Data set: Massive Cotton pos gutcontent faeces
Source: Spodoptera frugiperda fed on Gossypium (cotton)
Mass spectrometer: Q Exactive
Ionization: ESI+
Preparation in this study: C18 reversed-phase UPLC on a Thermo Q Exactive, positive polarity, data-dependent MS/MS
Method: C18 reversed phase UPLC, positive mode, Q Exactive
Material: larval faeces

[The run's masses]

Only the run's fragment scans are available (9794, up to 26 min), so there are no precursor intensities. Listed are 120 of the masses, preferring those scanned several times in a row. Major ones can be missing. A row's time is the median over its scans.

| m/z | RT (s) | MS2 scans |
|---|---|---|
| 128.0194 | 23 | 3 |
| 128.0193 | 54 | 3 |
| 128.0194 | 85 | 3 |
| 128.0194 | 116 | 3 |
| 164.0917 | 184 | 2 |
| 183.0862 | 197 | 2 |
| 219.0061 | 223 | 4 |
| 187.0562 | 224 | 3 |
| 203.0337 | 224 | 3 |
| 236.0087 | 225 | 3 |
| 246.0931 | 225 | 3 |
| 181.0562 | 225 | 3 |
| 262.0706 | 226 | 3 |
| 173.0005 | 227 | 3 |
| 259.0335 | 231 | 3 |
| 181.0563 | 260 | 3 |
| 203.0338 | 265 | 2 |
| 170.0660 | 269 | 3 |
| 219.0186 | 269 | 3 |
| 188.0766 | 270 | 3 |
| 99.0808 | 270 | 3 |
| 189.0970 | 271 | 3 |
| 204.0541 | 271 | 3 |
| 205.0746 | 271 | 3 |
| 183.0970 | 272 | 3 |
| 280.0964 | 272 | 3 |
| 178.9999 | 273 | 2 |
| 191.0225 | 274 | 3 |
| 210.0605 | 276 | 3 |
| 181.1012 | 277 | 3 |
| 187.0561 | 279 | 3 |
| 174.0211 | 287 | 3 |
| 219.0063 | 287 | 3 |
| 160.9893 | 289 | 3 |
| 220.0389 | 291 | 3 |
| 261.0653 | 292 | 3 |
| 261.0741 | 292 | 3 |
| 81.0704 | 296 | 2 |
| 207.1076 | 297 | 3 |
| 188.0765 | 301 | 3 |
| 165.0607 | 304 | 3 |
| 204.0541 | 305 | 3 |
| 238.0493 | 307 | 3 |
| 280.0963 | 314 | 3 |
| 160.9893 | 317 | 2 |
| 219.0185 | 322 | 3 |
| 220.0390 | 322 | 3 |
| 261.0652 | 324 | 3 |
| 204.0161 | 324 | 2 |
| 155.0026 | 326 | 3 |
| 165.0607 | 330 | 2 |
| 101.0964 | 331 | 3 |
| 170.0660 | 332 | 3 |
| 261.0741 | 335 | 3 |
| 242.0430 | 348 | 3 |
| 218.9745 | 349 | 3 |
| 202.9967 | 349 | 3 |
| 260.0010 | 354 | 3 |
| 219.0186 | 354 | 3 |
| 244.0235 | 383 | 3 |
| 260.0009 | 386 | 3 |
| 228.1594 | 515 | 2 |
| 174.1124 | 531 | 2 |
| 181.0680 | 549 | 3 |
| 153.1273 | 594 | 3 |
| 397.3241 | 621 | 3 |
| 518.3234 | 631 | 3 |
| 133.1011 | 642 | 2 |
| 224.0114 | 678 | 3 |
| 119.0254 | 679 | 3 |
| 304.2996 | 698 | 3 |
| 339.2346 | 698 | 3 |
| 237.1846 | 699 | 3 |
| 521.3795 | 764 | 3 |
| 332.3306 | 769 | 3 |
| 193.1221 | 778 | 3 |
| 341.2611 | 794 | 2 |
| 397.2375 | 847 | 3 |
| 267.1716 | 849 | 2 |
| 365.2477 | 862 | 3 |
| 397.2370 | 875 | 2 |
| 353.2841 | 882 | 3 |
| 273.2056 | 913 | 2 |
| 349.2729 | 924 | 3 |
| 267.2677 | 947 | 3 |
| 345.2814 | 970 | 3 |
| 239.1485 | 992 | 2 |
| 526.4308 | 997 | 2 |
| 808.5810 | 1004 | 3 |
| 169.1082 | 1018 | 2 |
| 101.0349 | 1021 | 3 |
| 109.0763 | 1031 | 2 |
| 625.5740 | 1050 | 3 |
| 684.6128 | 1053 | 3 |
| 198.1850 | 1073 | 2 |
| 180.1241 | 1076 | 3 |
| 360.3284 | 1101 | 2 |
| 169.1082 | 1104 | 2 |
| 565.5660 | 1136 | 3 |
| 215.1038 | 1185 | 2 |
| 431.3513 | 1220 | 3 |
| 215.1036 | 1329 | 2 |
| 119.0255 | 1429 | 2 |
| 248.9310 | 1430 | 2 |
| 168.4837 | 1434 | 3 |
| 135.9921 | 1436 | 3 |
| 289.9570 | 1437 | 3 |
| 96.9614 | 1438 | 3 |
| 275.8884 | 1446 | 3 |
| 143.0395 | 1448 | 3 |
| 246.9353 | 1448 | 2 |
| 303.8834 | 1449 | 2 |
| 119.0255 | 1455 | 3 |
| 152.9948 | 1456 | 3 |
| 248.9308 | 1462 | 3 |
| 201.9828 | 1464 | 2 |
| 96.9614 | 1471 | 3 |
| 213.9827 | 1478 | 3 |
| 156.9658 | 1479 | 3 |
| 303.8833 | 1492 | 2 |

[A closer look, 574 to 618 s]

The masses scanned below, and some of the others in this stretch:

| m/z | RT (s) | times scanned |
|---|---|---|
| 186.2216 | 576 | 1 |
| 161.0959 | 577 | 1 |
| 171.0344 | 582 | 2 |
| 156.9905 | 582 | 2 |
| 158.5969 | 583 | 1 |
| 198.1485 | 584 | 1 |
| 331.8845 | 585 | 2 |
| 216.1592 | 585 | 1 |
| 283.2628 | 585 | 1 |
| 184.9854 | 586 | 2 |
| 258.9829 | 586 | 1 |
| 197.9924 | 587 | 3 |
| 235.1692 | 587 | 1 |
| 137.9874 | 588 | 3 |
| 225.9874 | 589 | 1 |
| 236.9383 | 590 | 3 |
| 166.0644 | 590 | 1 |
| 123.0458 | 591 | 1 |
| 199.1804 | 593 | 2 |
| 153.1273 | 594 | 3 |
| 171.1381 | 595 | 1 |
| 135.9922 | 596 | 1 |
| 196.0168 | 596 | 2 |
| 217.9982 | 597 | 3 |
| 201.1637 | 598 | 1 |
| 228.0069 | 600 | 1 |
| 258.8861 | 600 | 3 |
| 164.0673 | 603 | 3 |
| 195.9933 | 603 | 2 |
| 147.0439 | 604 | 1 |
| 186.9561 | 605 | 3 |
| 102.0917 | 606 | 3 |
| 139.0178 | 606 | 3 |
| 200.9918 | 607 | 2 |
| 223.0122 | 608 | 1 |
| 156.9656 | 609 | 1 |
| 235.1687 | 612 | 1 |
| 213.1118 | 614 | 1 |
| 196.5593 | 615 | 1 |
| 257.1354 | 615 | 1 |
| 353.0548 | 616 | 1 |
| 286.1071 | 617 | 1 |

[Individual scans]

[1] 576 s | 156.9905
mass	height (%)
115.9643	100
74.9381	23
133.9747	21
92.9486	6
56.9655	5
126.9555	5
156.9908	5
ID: Likely inorganic or metal-containing ion. Estimated probability 0.80.

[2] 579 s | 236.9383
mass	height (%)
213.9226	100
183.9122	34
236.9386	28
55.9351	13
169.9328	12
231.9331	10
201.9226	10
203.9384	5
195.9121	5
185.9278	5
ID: Likely inorganic or metal-containing ion. Estimated probability 0.80.

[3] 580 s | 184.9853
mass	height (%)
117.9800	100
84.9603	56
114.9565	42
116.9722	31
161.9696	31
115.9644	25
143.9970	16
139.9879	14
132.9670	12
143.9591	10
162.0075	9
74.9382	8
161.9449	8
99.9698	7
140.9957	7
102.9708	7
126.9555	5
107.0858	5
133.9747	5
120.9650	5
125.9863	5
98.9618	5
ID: Likely inorganic or metal-containing ion. Estimated probability 0.80.

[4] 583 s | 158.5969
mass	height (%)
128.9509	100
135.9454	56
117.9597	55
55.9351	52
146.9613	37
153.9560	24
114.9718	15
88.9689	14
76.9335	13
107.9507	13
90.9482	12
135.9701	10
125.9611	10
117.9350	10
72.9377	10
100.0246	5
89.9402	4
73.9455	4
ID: Likely inorganic or metal-containing ion. Estimated probability 0.65.

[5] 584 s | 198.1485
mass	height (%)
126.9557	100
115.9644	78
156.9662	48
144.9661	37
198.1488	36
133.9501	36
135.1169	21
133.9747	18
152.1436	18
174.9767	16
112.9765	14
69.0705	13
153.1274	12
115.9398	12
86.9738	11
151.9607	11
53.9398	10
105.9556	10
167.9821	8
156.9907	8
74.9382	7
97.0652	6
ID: Best ion formula, uncertain: C11H20NO2+. Much of the strong signal is not assigned to this ion.

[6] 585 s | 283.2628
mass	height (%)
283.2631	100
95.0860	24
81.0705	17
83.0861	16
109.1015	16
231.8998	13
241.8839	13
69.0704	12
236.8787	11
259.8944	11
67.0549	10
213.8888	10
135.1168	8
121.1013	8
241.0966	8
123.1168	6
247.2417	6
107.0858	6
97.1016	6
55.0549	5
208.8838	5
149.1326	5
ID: Ion C18H35O2+, likely [M+H]+ of C18H34O2; structure open. Estimated probability 0.71.
Peak assignments: 55.0549 = C4H7+ | 67.0549 = C5H7+ | 69.0704 = C5H9+ | 81.0705 = C6H9+ | 83.0861 = C6H11+ | 95.0860 = C7H11+ loss of C11H24O2 | 97.1016 = C7H13+ loss of C11H22O2 | 107.0858 = C8H11+ | 109.1015 = C8H13+ loss of C10H22O2 | 121.1013 = C9H13+ | 123.1168 = C9H15+ loss of C9H20O2 | 135.1168 = C10H15+ | 149.1326 = C11H17+ | 283.2631 = precursor

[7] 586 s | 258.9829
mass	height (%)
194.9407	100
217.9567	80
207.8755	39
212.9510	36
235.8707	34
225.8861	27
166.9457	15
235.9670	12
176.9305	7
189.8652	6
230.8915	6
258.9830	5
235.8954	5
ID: Likely inorganic or metal-containing ion. Estimated probability 0.80.

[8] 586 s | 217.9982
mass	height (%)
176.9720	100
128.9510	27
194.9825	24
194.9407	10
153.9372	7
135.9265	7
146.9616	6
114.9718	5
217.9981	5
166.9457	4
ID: Likely inorganic or metal-containing ion. Estimated probability 0.80.

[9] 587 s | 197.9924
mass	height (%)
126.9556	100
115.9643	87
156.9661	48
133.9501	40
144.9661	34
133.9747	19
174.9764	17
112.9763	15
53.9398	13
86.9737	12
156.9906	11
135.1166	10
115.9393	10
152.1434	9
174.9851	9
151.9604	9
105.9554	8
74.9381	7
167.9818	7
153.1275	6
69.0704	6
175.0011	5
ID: Likely inorganic or metal-containing ion. Estimated probability 0.80.

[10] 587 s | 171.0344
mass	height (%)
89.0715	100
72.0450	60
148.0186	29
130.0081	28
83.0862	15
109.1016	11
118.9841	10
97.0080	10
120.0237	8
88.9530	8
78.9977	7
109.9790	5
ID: No confident match or formula.

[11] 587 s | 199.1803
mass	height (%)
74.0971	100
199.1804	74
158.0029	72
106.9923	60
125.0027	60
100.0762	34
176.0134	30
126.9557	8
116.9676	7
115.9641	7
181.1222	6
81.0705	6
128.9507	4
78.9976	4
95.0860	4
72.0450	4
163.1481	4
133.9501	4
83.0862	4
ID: Best ion formula, uncertain: C11H23N2O+.

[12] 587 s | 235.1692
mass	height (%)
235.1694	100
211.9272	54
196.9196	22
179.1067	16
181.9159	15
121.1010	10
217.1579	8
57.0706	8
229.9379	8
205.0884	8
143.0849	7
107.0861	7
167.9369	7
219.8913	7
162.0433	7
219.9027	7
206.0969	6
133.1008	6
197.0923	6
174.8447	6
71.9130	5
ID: Ion C15H23O2+, likely [M+H]+ of C15H22O2; structure open.

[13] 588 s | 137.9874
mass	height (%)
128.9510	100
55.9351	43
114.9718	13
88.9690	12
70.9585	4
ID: Likely inorganic or metal-containing ion. Estimated probability 0.80.

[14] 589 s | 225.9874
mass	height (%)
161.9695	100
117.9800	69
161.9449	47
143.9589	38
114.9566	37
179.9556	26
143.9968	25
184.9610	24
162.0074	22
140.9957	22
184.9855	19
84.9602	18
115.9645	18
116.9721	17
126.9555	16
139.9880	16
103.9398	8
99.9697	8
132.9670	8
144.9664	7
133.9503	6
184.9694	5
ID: Likely inorganic or metal-containing ion. Estimated probability 0.80.

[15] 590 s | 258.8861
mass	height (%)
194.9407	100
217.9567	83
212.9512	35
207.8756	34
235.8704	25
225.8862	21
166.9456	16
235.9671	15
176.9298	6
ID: Likely inorganic or metal-containing ion. Estimated probability 0.80.

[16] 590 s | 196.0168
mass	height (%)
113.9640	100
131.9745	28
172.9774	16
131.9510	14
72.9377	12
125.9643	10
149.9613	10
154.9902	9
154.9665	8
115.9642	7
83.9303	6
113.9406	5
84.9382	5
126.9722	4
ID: Likely inorganic or metal-containing ion. Estimated probability 0.80.

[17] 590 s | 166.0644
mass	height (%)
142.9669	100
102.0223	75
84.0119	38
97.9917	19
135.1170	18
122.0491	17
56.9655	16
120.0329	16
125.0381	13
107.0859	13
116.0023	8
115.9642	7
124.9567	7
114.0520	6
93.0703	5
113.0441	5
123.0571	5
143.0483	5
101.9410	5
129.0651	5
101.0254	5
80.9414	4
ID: Small ions: 93.0703 C7H9+.

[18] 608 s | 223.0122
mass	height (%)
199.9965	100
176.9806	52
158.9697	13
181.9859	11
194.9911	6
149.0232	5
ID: Likely metal adduct ion. Estimated probability 0.66.

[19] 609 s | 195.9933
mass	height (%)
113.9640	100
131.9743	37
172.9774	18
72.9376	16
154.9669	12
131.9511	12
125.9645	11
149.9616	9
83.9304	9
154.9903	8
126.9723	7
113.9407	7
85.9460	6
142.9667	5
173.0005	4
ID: Likely inorganic or metal-containing ion. Estimated probability 0.80.

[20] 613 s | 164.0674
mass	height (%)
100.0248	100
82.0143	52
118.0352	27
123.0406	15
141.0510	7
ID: Reads as magnesium adduct ion (MgC6H10N3O+). Estimated probability 0.56.

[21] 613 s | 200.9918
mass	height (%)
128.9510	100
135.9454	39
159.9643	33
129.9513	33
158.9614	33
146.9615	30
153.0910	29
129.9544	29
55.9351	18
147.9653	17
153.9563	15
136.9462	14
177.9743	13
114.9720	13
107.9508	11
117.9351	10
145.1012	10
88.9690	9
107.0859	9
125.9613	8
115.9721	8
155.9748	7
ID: Likely inorganic or metal-containing ion. Estimated probability 0.80.

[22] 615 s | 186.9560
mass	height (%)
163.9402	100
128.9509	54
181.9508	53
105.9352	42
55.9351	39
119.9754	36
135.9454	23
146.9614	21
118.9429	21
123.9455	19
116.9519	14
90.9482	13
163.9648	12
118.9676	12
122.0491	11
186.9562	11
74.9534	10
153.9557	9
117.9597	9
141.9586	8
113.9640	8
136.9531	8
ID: Likely inorganic or metal-containing ion. Estimated probability 0.80.

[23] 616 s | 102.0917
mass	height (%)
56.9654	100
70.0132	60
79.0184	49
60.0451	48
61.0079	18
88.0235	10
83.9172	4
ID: Best ion formula, uncertain: C5H12NO+. Another ion of the same compound would help confirm this. Much of the strong signal is not assigned to this ion.

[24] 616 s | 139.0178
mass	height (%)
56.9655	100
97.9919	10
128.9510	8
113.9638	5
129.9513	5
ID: Likely inorganic or metal-containing ion. Estimated probability 0.80.

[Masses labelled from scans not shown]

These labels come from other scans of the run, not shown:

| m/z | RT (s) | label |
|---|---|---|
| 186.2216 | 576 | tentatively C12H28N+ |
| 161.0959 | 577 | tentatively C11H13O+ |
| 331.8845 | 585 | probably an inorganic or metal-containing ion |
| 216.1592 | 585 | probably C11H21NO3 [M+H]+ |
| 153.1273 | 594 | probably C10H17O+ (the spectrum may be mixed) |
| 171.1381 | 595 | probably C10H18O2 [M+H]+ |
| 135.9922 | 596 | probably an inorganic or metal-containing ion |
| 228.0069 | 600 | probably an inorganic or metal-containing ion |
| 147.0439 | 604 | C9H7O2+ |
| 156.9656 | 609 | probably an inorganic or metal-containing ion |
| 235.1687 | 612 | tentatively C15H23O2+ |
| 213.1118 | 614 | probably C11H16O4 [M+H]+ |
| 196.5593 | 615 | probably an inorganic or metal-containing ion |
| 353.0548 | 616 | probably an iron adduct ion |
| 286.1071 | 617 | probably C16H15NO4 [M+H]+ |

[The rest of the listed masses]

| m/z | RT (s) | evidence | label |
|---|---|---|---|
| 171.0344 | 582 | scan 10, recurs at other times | no label (perhaps background, or a peak's tail) |
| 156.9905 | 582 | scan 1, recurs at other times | probably an inorganic or metal-containing ion (perhaps background, or a peak's tail) |
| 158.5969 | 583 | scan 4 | probably an inorganic or metal-containing ion |
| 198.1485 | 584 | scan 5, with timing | probably [M+H-H2O]+ of the molecule that gives 216.1592 (C11H21NO3) |
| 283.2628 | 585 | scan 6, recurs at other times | probably C18H34O2 [M+H]+ (perhaps background, or a peak's tail) |
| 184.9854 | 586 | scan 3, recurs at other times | probably an inorganic or metal-containing ion (perhaps background, or a peak's tail) |
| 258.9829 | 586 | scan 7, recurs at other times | probably an inorganic or metal-containing ion (perhaps background, or a peak's tail) |
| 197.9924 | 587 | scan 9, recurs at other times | probably an inorganic or metal-containing ion (perhaps background, or a peak's tail) |
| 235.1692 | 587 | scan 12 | probably C15H22O2 [M+H]+ |
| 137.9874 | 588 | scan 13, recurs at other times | probably an inorganic or metal-containing ion (perhaps background, or a peak's tail) |
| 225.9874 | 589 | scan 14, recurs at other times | probably an inorganic or metal-containing ion (perhaps background, or a peak's tail) |
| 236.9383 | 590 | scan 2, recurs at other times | probably an inorganic or metal-containing ion (perhaps background, or a peak's tail) |
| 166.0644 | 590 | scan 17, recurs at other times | no label (perhaps background, or a peak's tail) |
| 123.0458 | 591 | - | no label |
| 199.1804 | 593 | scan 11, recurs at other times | tentatively C11H23N2O+ (perhaps background, or a peak's tail) |
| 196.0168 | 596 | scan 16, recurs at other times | probably an inorganic or metal-containing ion (perhaps background, or a peak's tail) |
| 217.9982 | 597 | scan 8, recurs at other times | probably an inorganic or metal-containing ion (perhaps background, or a peak's tail) |
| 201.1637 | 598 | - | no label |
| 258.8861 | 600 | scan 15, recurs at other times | probably an inorganic or metal-containing ion (perhaps background, or a peak's tail) |
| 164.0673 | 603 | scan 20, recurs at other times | probably a magnesium adduct ion (perhaps background, or a peak's tail) |
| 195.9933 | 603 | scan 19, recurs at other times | probably an inorganic or metal-containing ion (perhaps background, or a peak's tail) |
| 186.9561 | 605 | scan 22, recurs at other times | probably an inorganic or metal-containing ion (perhaps background, or a peak's tail) |
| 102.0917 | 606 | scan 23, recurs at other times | tentatively C5H12NO+ (the spectrum may be mixed) (perhaps background, or a peak's tail) |
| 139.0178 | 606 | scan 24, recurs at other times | probably an inorganic or metal-containing ion (perhaps background, or a peak's tail) |
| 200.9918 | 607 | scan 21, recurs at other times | probably an inorganic or metal-containing ion (perhaps background, or a peak's tail) |
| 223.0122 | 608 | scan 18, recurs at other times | probably a metal adduct ion (perhaps background, or a peak's tail) |
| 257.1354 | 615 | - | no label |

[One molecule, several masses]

- At 585 s, 2 masses probably come from one molecule, C11H21NO3: 216.1592 [M+H]+ and 198.1485 [M+H-H2O]+.